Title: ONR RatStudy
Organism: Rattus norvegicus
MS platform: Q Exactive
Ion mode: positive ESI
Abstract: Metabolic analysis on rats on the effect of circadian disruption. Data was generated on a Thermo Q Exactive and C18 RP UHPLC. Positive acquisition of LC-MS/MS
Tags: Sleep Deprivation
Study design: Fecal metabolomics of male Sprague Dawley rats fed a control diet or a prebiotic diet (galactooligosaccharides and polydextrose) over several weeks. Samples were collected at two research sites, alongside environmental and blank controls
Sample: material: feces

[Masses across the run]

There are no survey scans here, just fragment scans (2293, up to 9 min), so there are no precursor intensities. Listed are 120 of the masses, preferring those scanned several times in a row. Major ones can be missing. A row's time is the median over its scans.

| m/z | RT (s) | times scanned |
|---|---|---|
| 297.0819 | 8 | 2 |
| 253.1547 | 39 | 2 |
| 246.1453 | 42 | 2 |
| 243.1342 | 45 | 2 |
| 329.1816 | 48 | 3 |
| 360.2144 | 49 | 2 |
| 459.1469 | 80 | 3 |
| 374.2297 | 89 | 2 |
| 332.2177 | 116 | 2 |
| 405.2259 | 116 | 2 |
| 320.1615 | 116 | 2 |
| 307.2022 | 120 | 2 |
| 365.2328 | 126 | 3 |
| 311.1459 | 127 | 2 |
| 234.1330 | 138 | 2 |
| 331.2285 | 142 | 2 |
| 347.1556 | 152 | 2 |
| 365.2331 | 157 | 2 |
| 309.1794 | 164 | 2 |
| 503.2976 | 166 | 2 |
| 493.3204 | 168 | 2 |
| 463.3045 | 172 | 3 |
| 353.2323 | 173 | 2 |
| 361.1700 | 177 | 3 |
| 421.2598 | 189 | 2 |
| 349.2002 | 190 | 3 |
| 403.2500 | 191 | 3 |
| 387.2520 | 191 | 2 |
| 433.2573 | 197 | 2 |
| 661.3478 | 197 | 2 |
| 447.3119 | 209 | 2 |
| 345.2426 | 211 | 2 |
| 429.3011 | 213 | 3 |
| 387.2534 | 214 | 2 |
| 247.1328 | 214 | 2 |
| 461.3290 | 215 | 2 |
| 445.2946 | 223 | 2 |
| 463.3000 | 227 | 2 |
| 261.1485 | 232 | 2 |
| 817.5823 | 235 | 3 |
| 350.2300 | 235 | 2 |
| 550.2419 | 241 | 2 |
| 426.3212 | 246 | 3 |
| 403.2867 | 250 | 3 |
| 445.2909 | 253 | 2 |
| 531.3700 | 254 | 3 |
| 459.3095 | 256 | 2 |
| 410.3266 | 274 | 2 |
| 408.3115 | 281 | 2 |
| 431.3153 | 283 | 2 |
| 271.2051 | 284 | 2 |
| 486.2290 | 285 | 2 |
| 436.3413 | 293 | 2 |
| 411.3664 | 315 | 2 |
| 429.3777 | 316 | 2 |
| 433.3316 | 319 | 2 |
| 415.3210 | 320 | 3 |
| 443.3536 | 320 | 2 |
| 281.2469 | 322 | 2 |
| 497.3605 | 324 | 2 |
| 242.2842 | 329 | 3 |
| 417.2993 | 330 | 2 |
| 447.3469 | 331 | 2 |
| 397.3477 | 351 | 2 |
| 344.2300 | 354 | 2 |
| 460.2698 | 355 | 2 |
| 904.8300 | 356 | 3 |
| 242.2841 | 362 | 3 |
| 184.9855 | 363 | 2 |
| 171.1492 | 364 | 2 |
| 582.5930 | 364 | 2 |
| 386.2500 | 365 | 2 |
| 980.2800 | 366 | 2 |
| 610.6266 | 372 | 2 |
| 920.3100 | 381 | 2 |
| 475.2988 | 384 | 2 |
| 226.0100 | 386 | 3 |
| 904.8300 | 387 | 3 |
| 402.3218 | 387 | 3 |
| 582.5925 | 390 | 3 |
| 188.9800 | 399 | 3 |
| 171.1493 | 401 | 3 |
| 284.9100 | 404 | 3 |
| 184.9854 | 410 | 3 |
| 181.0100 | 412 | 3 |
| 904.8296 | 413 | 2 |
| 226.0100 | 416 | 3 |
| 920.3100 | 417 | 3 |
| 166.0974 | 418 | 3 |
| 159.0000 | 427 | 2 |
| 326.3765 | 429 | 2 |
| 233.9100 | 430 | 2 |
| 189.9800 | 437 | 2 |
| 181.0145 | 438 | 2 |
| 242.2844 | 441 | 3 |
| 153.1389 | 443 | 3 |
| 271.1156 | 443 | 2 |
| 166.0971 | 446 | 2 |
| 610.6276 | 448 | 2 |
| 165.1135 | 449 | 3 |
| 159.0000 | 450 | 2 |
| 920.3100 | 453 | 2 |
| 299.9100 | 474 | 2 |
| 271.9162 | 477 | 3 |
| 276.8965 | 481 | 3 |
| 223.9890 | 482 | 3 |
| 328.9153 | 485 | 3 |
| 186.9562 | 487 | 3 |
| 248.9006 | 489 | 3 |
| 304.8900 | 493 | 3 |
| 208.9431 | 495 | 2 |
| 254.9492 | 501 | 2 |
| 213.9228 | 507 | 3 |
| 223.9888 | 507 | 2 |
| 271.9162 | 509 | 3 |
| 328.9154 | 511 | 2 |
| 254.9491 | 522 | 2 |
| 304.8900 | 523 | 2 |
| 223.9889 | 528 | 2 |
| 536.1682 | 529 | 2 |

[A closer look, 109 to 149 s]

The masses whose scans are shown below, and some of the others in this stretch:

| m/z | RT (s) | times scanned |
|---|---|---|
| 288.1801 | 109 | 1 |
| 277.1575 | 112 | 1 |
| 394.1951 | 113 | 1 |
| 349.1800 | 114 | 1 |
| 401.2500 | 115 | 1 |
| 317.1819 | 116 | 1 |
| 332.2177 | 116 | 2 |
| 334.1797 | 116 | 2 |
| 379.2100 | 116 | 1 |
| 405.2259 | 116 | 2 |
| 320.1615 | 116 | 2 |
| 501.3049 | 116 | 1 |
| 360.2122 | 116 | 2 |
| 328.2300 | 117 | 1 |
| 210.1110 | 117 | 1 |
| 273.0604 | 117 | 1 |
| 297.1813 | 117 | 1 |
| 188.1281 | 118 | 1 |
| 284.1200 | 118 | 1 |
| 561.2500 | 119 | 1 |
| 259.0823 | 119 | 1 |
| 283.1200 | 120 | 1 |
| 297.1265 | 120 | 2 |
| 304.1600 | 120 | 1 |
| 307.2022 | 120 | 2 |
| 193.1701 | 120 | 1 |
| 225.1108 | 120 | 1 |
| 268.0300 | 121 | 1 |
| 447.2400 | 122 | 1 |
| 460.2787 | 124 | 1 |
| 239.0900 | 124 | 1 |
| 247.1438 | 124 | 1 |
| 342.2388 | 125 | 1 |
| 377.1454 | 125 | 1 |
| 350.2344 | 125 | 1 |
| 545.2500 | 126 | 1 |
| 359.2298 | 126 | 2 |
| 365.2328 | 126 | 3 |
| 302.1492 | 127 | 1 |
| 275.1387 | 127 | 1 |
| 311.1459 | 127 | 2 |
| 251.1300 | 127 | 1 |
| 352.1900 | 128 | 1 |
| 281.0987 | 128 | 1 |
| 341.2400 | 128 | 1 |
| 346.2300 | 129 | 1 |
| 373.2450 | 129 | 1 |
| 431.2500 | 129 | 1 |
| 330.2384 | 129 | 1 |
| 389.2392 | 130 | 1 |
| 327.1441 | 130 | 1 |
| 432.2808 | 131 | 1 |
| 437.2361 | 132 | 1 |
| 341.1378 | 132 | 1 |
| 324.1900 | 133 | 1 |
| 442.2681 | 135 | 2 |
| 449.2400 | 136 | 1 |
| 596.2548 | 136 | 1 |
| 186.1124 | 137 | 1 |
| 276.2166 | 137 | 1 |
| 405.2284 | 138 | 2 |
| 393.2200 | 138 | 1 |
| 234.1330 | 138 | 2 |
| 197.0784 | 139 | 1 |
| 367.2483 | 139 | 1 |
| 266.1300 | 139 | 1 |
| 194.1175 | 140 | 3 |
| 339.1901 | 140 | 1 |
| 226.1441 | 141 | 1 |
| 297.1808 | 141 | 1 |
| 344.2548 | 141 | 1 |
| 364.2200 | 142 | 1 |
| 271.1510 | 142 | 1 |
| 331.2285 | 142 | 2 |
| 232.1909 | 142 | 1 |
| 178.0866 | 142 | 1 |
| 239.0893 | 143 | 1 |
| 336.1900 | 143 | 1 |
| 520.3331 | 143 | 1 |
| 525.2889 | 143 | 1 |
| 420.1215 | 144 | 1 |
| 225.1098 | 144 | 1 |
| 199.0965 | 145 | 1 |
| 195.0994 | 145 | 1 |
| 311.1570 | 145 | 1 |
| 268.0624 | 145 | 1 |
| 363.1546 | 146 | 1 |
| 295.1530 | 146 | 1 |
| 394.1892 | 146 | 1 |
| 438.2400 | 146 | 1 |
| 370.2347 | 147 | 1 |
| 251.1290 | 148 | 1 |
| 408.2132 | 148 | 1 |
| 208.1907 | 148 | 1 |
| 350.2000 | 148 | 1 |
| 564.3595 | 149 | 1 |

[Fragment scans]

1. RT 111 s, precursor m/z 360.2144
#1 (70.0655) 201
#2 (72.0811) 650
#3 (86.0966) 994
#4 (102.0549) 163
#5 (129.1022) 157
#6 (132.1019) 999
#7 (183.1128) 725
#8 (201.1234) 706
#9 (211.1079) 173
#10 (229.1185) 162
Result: Tentatively Glu-Val-Ile, CCC(C)C(NC(=O)C(NC(=O)C(N)CCC(=O)O)C(C)C)C(=O)O or a related isomer (C16H29N3O6, [M+H]+).
Ranked candidates for C16H29N3O6 [M+H]+: Glu-Val-Ile, CCC(C)C(NC(=O)C(NC(=O)C(N)CCC(=O)O)C(C)C)C(=O)O, p=25%; Glu-Val-Leu, CC(C)CC(NC(=O)C(NC(=O)C(N)CCC(=O)O)C(C)C)C(=O)O, p=13%; none of these, p=62%
Fragment ions: 229.1185 C10H17N2O4+ loss of C6H13NO2; 211.1079 C10H15N2O3+ loss of C6H15NO3; 201.1234 C9H17N2O3+ loss of C7H13NO3; 183.1128 C9H15N2O2+ loss of C7H15NO4; 132.1019 C6H14NO2+; 129.1022 C6H13N2O+; 102.0549 C4H8NO2+; 86.0966 C5H12N+; 72.0811 C4H10N+; 70.0655 C4H8N+

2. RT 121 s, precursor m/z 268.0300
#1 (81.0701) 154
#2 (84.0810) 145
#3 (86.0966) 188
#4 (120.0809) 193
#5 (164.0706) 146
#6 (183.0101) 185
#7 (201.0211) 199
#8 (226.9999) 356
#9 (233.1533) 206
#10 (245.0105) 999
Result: Unknown.

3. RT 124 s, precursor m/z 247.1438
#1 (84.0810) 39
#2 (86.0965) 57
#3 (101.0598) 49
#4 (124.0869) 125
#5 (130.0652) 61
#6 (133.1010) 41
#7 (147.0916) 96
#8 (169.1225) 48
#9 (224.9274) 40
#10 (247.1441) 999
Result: Ion formula C14H19N2O2+; adduct and structure open.
Fragment ions: 247.1441 C14H19N2O2+ precursor; 169.1225 C10H17O2+ loss of C4H2N2; 147.0916 C9H11N2+ loss of C5H8O2; 133.1010 C10H13+ loss of C4H6N2O2; 130.0652 C9H8N+ loss of C5H11NO2; 101.0598 C5H9O2+ loss of C9H10N2; 86.0965 C5H12N+ loss of C9H7NO2; 84.0810 C5H10N+ loss of C9H9NO2

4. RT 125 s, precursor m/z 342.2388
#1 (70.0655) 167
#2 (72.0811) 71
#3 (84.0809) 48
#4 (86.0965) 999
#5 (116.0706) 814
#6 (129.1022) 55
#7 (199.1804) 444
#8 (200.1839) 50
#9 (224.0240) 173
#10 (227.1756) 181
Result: Tentatively Ile-Ile-Pro, CCC(C)C(N)C(=O)NC(C(=O)N1CCCC1C(=O)O)C(C)CC or a related isomer (C17H31N3O4, [M+H]+). Class: Carboxylic acids and derivatives.
Ranked candidates for C17H31N3O4 [M+H]+: Ile-Ile-Pro, CCC(C)C(N)C(=O)NC(C(=O)N1CCCC1C(=O)O)C(C)CC, p=25%; Ile-Leu-Pro, CCC(C)C(N)C(=O)NC(CC(C)C)C(=O)N1CCCC1C(=O)O, p=8%; Leu-Ile-Pro, CCC(C)C(NC(=O)C(N)CC(C)C)C(=O)N1CCCC1C(=O)O, p=5%; Leu-Leu-Pro, CC(C)CC(N)C(=O)NC(CC(C)C)C(=O)N1CCCC1C(=O)O, p=5%; none of these, p=57%
Fragment ions: 227.1756 C12H23N2O2+ loss of C5H9NO2; 199.1804 C11H23N2O+ loss of C6H9NO3; 129.1022 C6H13N2O+; 116.0706 C5H10NO2+; 86.0965 C5H12N+; 84.0809 C5H10N+; 72.0811 C4H10N+; 70.0655 C4H8N+

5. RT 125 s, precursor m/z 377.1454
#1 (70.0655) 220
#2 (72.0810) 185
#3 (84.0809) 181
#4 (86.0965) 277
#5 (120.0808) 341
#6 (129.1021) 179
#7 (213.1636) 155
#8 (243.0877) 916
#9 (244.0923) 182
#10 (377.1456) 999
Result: Likely Riboflavin, Cc1cc2nc3c(=O)[nH]c(=O)nc-3n(CC(O)C(O)C(O)CO)c2cc1C (C17H20N4O6, [M+H]+). Class: Pteridines and derivatives.
Ranked candidates for C17H20N4O6 [M+H]+: Riboflavin, Cc1cc2nc3c(=O)[nH]c(=O)nc-3n(CC(O)C(O)C(O)CO)c2cc1C, p=85%; none of these, p=15%
Fragment ions: 377.1456 C17H21N4O6+ precursor; 129.1021 C6H13N2O+; 120.0808 C8H10N+; 86.0965 C5H12N+; 84.0809 C5H10N+; 72.0810 C4H10N+; 70.0655 C4H8N+

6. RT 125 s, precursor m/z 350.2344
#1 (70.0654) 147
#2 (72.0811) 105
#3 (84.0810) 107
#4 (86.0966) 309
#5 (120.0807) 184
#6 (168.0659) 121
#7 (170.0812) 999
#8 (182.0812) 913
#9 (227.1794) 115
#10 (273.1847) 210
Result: Tentative composition C20H32NO4+. A better scan would help confirm this.
Ranked candidates for C20H31NO4 [M+H]+: CC12CCC3C(CCC4C(C)(C(=O)O)CCC(O)C34C)(CC1=NO)C2, p=4%; CC1(C(=O)O)CCCC2(C)C3CCC4(CO)CC3(CCC12)CC4=NO, p=4%; CC12CC3(CCC4C(C)(C(=O)O)CCCC4(C)C3CC1O)CC(=O)N2, p=3%; CC12CCC3C4(C)CCCC(C)(C(=O)O)C4CC(O)C3(CC(=O)N1)C2, p=3%; none of these, p=86%
Fragment ions: 273.1847 C18H25O2+ loss of C2H7NO2; 227.1794 C17H23+ loss of C3H9NO4; 182.0812 C9H12NO3+ loss of C11H20O; 170.0812 C8H12NO3+ loss of C12H20O; 168.0659 C8H10NO3+ loss of C12H22O; 120.0807 C8H10N+; 86.0966 C5H12N+; 84.0810 C5H10N+; 72.0811 C4H10N+; 70.0654 C4H8N+

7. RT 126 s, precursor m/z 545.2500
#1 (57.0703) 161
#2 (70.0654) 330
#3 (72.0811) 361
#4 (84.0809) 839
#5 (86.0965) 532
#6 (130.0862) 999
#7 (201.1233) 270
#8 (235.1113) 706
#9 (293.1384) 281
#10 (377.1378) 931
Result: Small ions: 86.0965 C5H12N+, 84.0809 C5H10N+, 72.0811 C4H10N+, 70.0654 C4H8N+, 57.0703 C4H9+.

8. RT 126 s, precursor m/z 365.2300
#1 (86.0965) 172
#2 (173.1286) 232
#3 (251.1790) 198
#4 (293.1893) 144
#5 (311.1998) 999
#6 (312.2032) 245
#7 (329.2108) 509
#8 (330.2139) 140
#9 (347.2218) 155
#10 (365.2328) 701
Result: Precursor loses 2 H2O to 329.2108, 3 H2O to 311.1998. Small ions: 86.0965 C5H12N+.

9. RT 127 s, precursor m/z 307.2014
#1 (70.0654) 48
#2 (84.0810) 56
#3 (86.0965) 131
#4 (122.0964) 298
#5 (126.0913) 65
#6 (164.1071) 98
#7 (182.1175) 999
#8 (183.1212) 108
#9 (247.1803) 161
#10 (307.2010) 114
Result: Tentative composition C17H27N2O3+.
Fragment ions: 307.2010 C17H27N2O3+ precursor; 247.1803 C15H23N2O+ loss of C2H4O2; 182.1175 C10H16NO2+ loss of C7H11NO; 164.1071 C10H14NO+ loss of C7H13NO2; 126.0913 C7H12NO+ loss of C10H15NO2; 122.0964 C8H12N+ loss of C9H15NO3; 86.0965 C5H12N+; 84.0810 C5H10N+; 70.0654 C4H8N+

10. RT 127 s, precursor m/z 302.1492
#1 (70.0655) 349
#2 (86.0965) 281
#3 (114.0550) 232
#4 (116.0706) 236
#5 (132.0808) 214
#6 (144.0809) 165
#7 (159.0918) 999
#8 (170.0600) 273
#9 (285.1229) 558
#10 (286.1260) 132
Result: Likely trp-pro, NC(Cc1c[nH]c2ccccc12)C(=O)N1CCCC1C(=O)O or a close isomer (C16H19N3O3, [M+H]+). Class: Carboxylic acids and derivatives.
Fragment ions: 285.1229 C16H17N2O3+ loss of NH3; 170.0600 C11H8NO+ loss of C5H12N2O2; 159.0918 C10H11N2+ loss of C6H9NO3; 144.0809 C10H10N+ loss of C6H10N2O3; 132.0808 C9H10N+ loss of C7H10N2O3; 116.0706 C5H10NO2+ loss of C11H10N2O; 114.0550 C5H8NO2+ loss of C11H12N2O; 86.0965 C5H12N+; 70.0655 C4H8N+

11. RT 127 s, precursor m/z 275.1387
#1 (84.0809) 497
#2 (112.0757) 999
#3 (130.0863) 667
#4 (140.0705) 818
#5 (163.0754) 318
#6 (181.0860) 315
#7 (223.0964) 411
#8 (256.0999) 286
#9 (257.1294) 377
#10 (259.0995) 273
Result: Tentative formulas, best first: C15H19N2O3+, score 0.83. The first would be C15H18N2O3 as [M+H]+. If C15H19N2O3+: fragment formulas: 257.1294 C15H17N2O2+, 181.0860 C10H13O3+, 163.0754 C10H11O2+, 140.0705 C7H10NO2+, 130.0863 C6H12NO2+, 112.0757 C6H10NO+, 84.0809 C5H10N+. Precursor loses H2O to 257.1294.

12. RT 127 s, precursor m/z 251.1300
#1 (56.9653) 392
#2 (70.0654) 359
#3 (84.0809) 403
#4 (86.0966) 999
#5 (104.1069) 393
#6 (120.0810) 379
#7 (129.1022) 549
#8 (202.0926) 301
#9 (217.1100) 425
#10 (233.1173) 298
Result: Small ions: 120.0810 C8H10N+, 86.0966 C5H12N+, 84.0809 C5H10N+, 70.0654 C4H8N+.

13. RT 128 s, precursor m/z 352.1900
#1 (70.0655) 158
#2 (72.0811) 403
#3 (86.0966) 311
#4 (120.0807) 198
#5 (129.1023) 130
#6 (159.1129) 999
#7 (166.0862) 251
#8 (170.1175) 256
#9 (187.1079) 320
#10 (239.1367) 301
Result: Tentative composition C14H30N3O5S+. This ion alone may not settle the call.
Fragment ions: 187.1079 C8H15N2O3+ loss of C6H15NO2S; 170.1175 C9H16NO2+ loss of C5H14N2O3S; 166.0862 C9H12NO2+; 159.1129 C7H15N2O2+ loss of C7H15NO3S; 129.1023 C6H13N2O+; 120.0807 C8H10N+; 86.0966 C5H12N+; 72.0811 C4H10N+; 70.0655 C4H8N+

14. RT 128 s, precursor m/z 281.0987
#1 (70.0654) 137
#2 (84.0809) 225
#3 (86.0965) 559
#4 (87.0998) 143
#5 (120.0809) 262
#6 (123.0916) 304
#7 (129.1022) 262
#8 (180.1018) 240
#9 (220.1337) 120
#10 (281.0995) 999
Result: Tentative composition C10H21N2O3S2+. This spectrum alone may not be enough to confirm it.
Ranked candidates for C10H20N2O3S2 [M+H]+: H-met-met-oh, CSCCC(N)C(=O)NC(CCSC)C(=O)O, p=41%; none of these, p=59%
Fragment ions: 281.0995 C10H21N2O3S2+ precursor; 180.1018 C10H14NO2+; 129.1022 C6H13N2O+ loss of C4H8O2S2; 123.0916 C7H11N2+; 120.0809 C8H10N+; 86.0965 C5H12N+ loss of C5H9NO3S2; 84.0809 C5H10N+ loss of C5H11NO3S2; 70.0654 C4H8N+

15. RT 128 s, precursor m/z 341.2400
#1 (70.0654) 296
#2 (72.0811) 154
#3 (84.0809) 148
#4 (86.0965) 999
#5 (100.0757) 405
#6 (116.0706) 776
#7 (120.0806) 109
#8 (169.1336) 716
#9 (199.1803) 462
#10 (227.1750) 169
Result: Small ions: 120.0806 C8H10N+, 116.0706 C5H10NO2+, 86.0965 C5H12N+, 84.0809 C5H10N+, 72.0811 C4H10N+, 70.0654 C4H8N+.

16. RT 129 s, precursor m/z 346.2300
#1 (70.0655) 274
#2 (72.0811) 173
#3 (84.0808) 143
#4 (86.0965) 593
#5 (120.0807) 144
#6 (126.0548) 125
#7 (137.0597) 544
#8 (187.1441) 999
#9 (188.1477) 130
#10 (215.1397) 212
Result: Small ions: 120.0807 C8H10N+, 86.0965 C5H12N+, 84.0808 C5H10N+, 72.0811 C4H10N+, 70.0655 C4H8N+.

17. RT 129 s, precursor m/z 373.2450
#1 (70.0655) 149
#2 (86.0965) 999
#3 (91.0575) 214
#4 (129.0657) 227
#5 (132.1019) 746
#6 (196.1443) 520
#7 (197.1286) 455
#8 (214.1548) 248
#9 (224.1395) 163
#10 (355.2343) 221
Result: Likely formula C17H32N4O5 ([M+H]+, ion C17H33N4O5+).
Ranked candidates for C17H32N4O5 [M+H]+: Gln-Ile-Leu, CCC(C)C(NC(=O)C(N)CCC(N)=O)C(=O)NC(CC(C)C)C(=O)O, p=8%; Gln-Leu-Ile, CCC(C)C(NC(=O)C(CC(C)C)NC(=O)C(N)CCC(N)=O)C(=O)O, p=5%; Gln-Leu-Leu, CC(C)CC(NC(=O)C(CC(C)C)NC(=O)C(N)CCC(N)=O)C(=O)O, p=5%; none of these, p=82%
Fragment ions: 355.2343 C17H31N4O4+ loss of H2O; 224.1395 C11H18N3O2+ loss of C6H15NO3; 214.1548 C10H20N3O2+ loss of C7H13NO3; 197.1286 C10H17N2O2+ loss of C7H16N2O3; 196.1443 C10H18N3O+ loss of C7H15NO4; 132.1019 C6H14NO2+; 129.0657 C5H9N2O2+; 86.0965 C5H12N+; 70.0655 C4H8N+

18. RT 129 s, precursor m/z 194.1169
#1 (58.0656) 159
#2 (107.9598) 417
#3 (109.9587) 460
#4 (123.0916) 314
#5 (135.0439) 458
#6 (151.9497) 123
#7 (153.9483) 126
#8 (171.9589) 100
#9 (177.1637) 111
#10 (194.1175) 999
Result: Likely formula C11H15NO2 ([M+H]+, ion C11H16NO2+).

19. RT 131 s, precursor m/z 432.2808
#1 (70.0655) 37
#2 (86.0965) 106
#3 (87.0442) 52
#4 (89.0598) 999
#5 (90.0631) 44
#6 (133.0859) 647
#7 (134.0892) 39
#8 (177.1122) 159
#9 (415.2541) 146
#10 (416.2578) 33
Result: Likely Nonaethylene glycol, OCCOCCOCCOCCOCCOCCOCCOCCOCCO (C18H38O10, [M+NH4]+). Class: Organooxygen compounds.
Ranked candidates for C18H38O10 [M+NH4]+: Nonaethylene glycol, OCCOCCOCCOCCOCCOCCOCCOCCOCCO, p=86%; none of these, p=14%
Fragment ions: 415.2541 C18H39O10+ loss of NH3; 177.1122 C8H17O4+ from *CCOCCOCCOCCO; 133.0859 C6H13O3+ from *CCOCCOCCO; 89.0598 C4H9O2+ from *CCOCCO; 87.0442 C4H7O2+

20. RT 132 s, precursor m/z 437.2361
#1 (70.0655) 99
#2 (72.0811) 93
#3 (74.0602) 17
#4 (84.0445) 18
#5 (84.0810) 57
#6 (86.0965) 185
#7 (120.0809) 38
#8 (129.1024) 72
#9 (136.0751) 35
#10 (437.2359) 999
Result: Comes out with scan 19, and the two masses fit one molecule, C18H38O10, as [M+NH4]+ there and [M+Na]+ here. Without that clue: Ion formula C21H33N4O6+; adduct and structure open. This ion alone may not settle the call.
Fragment ions: 437.2359 C21H33N4O6+ precursor; 136.0751 C8H10NO+; 129.1024 C6H13N2O+; 120.0809 C8H10N+; 86.0965 C5H12N+; 84.0810 C5H10N+; 84.0445 C4H6NO+; 74.0602 C3H8NO+; 72.0811 C4H10N+; 70.0655 C4H8N+

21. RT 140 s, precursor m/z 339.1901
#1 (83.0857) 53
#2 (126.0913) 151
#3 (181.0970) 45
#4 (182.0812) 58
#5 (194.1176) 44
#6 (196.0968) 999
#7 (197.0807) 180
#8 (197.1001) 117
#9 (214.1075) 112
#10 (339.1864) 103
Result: Tentative composition C17H27N2O5+. A better scan would help confirm this.
Fragment ions: 214.1075 C10H16NO4+ loss of C7H11NO; 197.0807 C10H13O4+ loss of C7H14N2O; 196.0968 C10H14NO3+ loss of C7H13NO2; 194.1176 C11H16NO2+ loss of C6H11NO3; 182.0812 C9H12NO3+ loss of C8H15NO2; 181.0970 C9H13N2O2+ loss of C8H14O3; 126.0913 C7H12NO+; 83.0857 C6H11+

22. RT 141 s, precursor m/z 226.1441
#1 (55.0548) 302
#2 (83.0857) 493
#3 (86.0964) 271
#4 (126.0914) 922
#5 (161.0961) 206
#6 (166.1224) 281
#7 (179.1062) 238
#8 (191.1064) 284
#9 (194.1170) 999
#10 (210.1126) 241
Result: Likely formula C12H19NO3 ([M+H]+, ion C12H20NO3+).
Fragment ions: 210.1126 C11H16NO3+ loss of CH4; 194.1170 C11H16NO2+ loss of CH4O; 191.1064 C12H15O2+ loss of H2O + NH3; 179.1062 C11H15O2+ loss of CH5NO; 166.1224 C10H16NO+ loss of C2H4O2; 161.0961 C11H13O+; 126.0914 C7H12NO+ loss of C5H8O2; 86.0964 C5H12N+ loss of C7H8O3; 83.0857 C6H11+ loss of C6H9NO3; 55.0548 C4H7+ loss of C8H13NO3

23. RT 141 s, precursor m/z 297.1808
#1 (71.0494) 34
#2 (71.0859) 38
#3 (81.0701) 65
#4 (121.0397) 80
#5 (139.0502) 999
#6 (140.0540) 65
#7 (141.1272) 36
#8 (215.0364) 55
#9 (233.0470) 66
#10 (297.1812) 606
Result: Tentative composition C15H25N2O4+. This spectrum alone may not be enough to confirm it.
Fragment ions: 297.1812 C15H25N2O4+ precursor; 139.0502 C6H7N2O2+ loss of C9H18O2; 121.0397 C6H5N2O+ loss of C9H20O3; 81.0701 C6H9+

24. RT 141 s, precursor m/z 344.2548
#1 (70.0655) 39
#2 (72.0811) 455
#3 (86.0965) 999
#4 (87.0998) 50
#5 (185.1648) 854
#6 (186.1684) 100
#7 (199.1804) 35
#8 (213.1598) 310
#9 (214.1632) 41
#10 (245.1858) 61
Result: Likely formula C17H33N3O4 ([M+H]+, ion C17H34N3O4+). Class: Polypeptides.
Ranked candidates for C17H33N3O4 [M+H]+: Val-Ile-Ile, CCC(C)C(NC(=O)C(NC(=O)C(N)C(C)C)C(C)CC)C(=O)O, p=6%; Val-Ile-Leu, CCC(C)C(NC(=O)C(N)C(C)C)C(=O)NC(CC(C)C)C(=O)O, p=4%; Val-Leu-Ile, CCC(C)C(NC(=O)C(CC(C)C)NC(=O)C(N)C(C)C)C(=O)O, p=3%; none of these, p=87%
Fragment ions: 245.1858 C12H25N2O3+ loss of C5H9NO; 213.1598 C11H21N2O2+ loss of C6H13NO2; 185.1648 C10H21N2O+ loss of C7H13NO3; 86.0965 C5H12N+; 72.0811 C4H10N+

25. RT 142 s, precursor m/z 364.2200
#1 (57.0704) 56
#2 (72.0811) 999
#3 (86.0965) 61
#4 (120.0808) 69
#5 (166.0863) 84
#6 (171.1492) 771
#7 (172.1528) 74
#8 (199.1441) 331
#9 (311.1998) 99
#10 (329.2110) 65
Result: Small ions: 120.0808 C8H10N+, 86.0965 C5H12N+, 72.0811 C4H10N+, 57.0704 C4H9+.

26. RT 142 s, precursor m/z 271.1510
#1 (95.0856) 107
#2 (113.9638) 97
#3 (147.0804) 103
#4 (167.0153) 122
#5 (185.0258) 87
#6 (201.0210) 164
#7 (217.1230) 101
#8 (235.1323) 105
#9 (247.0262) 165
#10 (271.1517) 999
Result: Small ions: 95.0856 C7H11+.

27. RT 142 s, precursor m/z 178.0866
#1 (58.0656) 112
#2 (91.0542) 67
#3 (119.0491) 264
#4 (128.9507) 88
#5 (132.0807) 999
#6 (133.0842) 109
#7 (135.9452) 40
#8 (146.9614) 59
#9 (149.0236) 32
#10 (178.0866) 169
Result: Likely formula C10H11NO2 ([M+H]+, ion C10H12NO2+). A better scan would help confirm this.
Fragment ions: 178.0866 C10H12NO2+ precursor; 132.0807 C9H10N+ loss of CH2O2; 119.0491 C8H7O+ loss of C2H5NO; 91.0542 C7H7+ loss of C3H5NO2; 58.0656 C3H8N+ loss of C7H4O2

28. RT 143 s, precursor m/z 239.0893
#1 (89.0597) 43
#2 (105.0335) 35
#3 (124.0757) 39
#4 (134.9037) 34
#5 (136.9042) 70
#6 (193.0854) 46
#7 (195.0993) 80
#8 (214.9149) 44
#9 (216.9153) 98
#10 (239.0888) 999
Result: Precursor loses CO2 to 195.0993. Small ions: 89.0597 C4H9O2+.

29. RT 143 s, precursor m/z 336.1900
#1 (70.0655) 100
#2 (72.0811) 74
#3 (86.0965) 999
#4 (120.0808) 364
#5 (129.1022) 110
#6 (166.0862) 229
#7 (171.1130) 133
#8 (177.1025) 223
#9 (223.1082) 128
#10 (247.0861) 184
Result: Tentatively Ile-Gly-Phe, CCC(C)C(N)C(=O)NCC(=O)NC(Cc1ccccc1)C(=O)O or a related isomer (C17H25N3O4, [M+H]+).
Fragment ions: 223.1082 C11H15N2O3+ loss of C6H11NO; 177.1025 C10H13N2O+ loss of C7H13NO3; 171.1130 C8H15N2O2+ loss of C9H11NO2; 166.0862 C9H12NO2+ loss of C8H14N2O2; 129.1022 C6H13N2O+; 120.0808 C8H10N+; 86.0965 C5H12N+; 72.0811 C4H10N+; 70.0655 C4H8N+

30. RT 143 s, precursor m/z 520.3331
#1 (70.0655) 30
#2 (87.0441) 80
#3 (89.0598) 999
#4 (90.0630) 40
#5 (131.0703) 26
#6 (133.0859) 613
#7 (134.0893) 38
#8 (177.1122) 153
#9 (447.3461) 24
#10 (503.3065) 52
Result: undecaethylene glycol, C22H46O12, [M+NH4]+, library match (level 2). SMILES OCCOCCOCCOCCOCCOCCOCCOCCOCCOCCOCCO.
Fragment ions: 503.3065 C22H47O12+ loss of NH3; 177.1122 C8H17O4+ from *CCOCCOCCOCCO; 133.0859 C6H13O3+ from *CCOCCOCCO; 131.0703 C6H11O3+; 89.0598 C4H9O2+ from *CCOCCO; 87.0441 C4H7O2+

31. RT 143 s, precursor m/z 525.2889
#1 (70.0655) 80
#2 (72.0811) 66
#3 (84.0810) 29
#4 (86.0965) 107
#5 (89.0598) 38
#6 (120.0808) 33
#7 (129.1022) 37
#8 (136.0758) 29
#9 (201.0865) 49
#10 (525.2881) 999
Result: Appears at about the same time as scan 30, and together they fit one molecule, C22H46O12, as [M+NH4]+ there and [M+Na]+ here. Without that clue: Small ions: 120.0808 C8H10N+, 89.0598 C4H9O2+, 86.0965 C5H12N+, 84.0810 C5H10N+, 72.0811 C4H10N+, 70.0655 C4H8N+.

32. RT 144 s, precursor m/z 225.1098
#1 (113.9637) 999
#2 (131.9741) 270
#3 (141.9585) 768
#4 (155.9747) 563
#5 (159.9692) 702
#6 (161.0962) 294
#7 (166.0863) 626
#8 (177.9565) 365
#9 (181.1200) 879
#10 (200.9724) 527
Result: Tentative composition C10H18NaO4+. This spectrum alone may not be enough to confirm it. Some main peaks are unassigned, so the spectrum may be mixed.

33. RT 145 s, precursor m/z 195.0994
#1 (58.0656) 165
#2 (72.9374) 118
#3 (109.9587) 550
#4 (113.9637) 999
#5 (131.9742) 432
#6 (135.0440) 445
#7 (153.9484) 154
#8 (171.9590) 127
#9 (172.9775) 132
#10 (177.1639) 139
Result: Tentative composition C9H16NaO3+. Possibly formed in the source. Some main peaks are unassigned, so the spectrum may be mixed.

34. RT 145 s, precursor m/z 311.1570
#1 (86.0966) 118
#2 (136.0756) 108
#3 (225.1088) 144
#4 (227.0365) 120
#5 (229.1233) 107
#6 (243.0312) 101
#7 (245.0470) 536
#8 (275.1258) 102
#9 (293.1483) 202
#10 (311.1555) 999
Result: Small ions: 86.0966 C5H12N+.

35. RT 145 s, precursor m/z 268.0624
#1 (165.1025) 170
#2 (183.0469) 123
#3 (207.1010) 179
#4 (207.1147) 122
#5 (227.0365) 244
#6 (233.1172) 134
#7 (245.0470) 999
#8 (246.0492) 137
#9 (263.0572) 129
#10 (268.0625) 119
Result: Likely metal adduct ion.

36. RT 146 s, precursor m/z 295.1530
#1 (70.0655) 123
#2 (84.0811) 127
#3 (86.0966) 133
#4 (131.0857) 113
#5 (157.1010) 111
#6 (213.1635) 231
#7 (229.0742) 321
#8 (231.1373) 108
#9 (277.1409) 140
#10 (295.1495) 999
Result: Precursor loses CH2O2 + H2O to 231.1373. Small ions: 157.1010 C12H13+, 131.0857 C10H11+, 86.0966 C5H12N+, 84.0811 C5H10N+, 70.0655 C4H8N+.

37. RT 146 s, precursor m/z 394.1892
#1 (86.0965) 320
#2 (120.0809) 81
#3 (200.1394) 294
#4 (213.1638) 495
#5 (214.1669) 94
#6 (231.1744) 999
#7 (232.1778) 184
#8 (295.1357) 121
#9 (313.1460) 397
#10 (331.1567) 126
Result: Tentative composition C20H28NO7+. A better scan would help confirm this.
Fragment ions: 231.1744 C16H23O+ loss of C4H5NO6; 213.1638 C16H21+ loss of C4H7NO7

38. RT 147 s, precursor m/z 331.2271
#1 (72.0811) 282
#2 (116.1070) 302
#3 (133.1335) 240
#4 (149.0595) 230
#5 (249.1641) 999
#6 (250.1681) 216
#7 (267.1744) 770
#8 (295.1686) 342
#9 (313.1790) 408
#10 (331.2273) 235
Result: Small ions: 133.1335 C6H17N2O+, 72.0811 C4H10N+.

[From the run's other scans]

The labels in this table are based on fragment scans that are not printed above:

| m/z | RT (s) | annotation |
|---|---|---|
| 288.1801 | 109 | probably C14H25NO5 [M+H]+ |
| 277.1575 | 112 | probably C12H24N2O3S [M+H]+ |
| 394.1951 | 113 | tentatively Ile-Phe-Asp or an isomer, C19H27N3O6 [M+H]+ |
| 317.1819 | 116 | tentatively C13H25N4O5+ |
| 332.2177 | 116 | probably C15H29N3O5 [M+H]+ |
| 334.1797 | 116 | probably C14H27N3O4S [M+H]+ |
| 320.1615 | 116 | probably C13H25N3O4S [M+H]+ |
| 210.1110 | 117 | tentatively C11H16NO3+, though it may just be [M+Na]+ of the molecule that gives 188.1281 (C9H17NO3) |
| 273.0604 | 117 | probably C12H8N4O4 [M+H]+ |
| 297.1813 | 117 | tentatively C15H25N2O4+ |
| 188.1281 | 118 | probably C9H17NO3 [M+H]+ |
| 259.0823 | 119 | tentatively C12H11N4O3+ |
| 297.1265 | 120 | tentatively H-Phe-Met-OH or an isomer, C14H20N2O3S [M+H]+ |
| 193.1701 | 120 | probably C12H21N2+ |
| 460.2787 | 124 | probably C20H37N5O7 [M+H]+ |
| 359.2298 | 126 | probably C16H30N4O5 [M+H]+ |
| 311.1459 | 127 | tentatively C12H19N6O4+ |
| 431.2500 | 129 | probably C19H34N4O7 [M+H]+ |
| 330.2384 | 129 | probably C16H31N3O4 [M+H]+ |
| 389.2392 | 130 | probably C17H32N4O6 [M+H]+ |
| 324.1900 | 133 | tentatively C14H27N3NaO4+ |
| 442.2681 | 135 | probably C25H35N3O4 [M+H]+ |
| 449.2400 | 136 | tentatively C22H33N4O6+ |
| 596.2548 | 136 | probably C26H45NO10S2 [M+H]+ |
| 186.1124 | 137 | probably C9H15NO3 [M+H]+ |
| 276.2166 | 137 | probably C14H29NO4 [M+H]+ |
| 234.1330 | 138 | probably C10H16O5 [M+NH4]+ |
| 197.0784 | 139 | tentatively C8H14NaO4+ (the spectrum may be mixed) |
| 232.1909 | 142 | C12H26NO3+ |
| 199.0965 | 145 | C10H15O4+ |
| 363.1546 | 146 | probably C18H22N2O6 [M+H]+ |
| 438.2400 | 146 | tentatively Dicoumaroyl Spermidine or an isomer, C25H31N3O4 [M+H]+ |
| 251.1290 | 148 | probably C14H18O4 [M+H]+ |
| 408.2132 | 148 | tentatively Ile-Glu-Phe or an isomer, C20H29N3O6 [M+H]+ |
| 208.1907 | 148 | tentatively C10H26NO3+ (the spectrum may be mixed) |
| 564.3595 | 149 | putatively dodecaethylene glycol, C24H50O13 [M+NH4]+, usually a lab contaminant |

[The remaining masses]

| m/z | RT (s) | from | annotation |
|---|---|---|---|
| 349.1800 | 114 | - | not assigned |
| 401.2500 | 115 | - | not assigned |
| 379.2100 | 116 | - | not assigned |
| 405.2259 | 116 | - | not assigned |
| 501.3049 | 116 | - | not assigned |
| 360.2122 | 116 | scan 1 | tentatively Glu-Val-Ile or an isomer, C16H29N3O6 [M+H]+ |
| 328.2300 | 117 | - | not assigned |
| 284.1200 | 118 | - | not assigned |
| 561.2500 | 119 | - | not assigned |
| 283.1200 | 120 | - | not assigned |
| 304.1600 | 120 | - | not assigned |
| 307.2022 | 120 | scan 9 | tentatively C17H27N2O3+ |
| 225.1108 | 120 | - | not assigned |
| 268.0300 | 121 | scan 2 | not assigned |
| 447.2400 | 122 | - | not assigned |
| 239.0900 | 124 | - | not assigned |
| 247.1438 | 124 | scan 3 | C14H19N2O2+ |
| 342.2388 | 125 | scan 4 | tentatively Ile-Ile-Pro or an isomer, C17H31N3O4 [M+H]+ |
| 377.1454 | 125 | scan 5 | likely Riboflavin, C17H20N4O6 [M+H]+ |
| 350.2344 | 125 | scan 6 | tentatively C20H32NO4+ |
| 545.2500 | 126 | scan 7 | not assigned |
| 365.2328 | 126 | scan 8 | not assigned |
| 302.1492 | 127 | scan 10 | likely trp-pro or an isomer, C16H19N3O3 [M+H]+ |
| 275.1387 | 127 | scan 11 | not assigned |
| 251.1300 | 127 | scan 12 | not assigned |
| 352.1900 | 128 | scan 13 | tentatively C14H30N3O5S+ |
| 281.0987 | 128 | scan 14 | tentatively C10H21N2O3S2+ |
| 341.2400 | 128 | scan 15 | not assigned |
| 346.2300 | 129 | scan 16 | not assigned |
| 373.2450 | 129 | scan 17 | probably C17H32N4O5 [M+H]+ |
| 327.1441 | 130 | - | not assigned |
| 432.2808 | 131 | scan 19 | likely Nonaethylene glycol, C18H38O10 [M+NH4]+, usually a lab contaminant |
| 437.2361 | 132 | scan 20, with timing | probably C21H33N4O6+, though it may just be [M+Na]+ of the molecule that gives 432.2808 (likely Nonaethylene glycol), usually a lab contaminant |
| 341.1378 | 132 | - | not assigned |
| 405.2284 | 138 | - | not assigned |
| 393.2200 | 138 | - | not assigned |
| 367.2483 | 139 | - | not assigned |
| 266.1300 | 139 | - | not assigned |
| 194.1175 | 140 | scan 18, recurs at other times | probably C11H15NO2 [M+H]+ (perhaps background, or a peak's tail) |
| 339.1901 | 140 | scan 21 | tentatively C17H27N2O5+ |
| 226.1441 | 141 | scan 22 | probably C12H19NO3 [M+H]+ |
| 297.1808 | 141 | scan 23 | tentatively C15H25N2O4+ |
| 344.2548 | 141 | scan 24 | probably C17H33N3O4 [M+H]+ |
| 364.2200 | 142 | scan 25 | not assigned |
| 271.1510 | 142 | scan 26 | not assigned |
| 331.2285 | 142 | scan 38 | not assigned |
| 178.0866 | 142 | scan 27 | probably C10H11NO2 [M+H]+ |
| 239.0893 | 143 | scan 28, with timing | probably [M+Na]+ of the molecule that gives 234.1330 (C10H16O5) |
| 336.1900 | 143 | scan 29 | tentatively Ile-Gly-Phe or an isomer, C17H25N3O4 [M+H]+ |
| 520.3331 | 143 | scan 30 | putatively undecaethylene glycol, C22H46O12 [M+NH4]+, usually a lab contaminant |
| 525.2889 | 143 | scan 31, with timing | probably [M+Na]+ of the molecule that gives 520.3331 (putatively undecaethylene glycol), usually a lab contaminant |
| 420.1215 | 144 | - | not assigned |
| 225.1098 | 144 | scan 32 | tentatively C10H18NaO4+ (the spectrum may be mixed) |
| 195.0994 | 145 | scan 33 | tentatively C9H16NaO3+ (the spectrum may be mixed) |
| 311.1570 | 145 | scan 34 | not assigned |
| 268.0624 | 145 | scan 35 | probably a metal adduct ion |
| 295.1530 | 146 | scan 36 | not assigned |
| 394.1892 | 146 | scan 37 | tentatively C20H28NO7+ |
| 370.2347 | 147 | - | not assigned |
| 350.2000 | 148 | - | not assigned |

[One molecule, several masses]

- At 138 s, 2 masses probably come from one molecule, C10H16O5: 234.1330 [M+NH4]+ and 239.0893 [M+Na]+.
- At 143 s, 2 masses probably come from one molecule, putatively undecaethylene glycol (C22H46O12), usually a lab contaminant: 520.3331 [M+NH4]+ and 525.2889 [M+Na]+.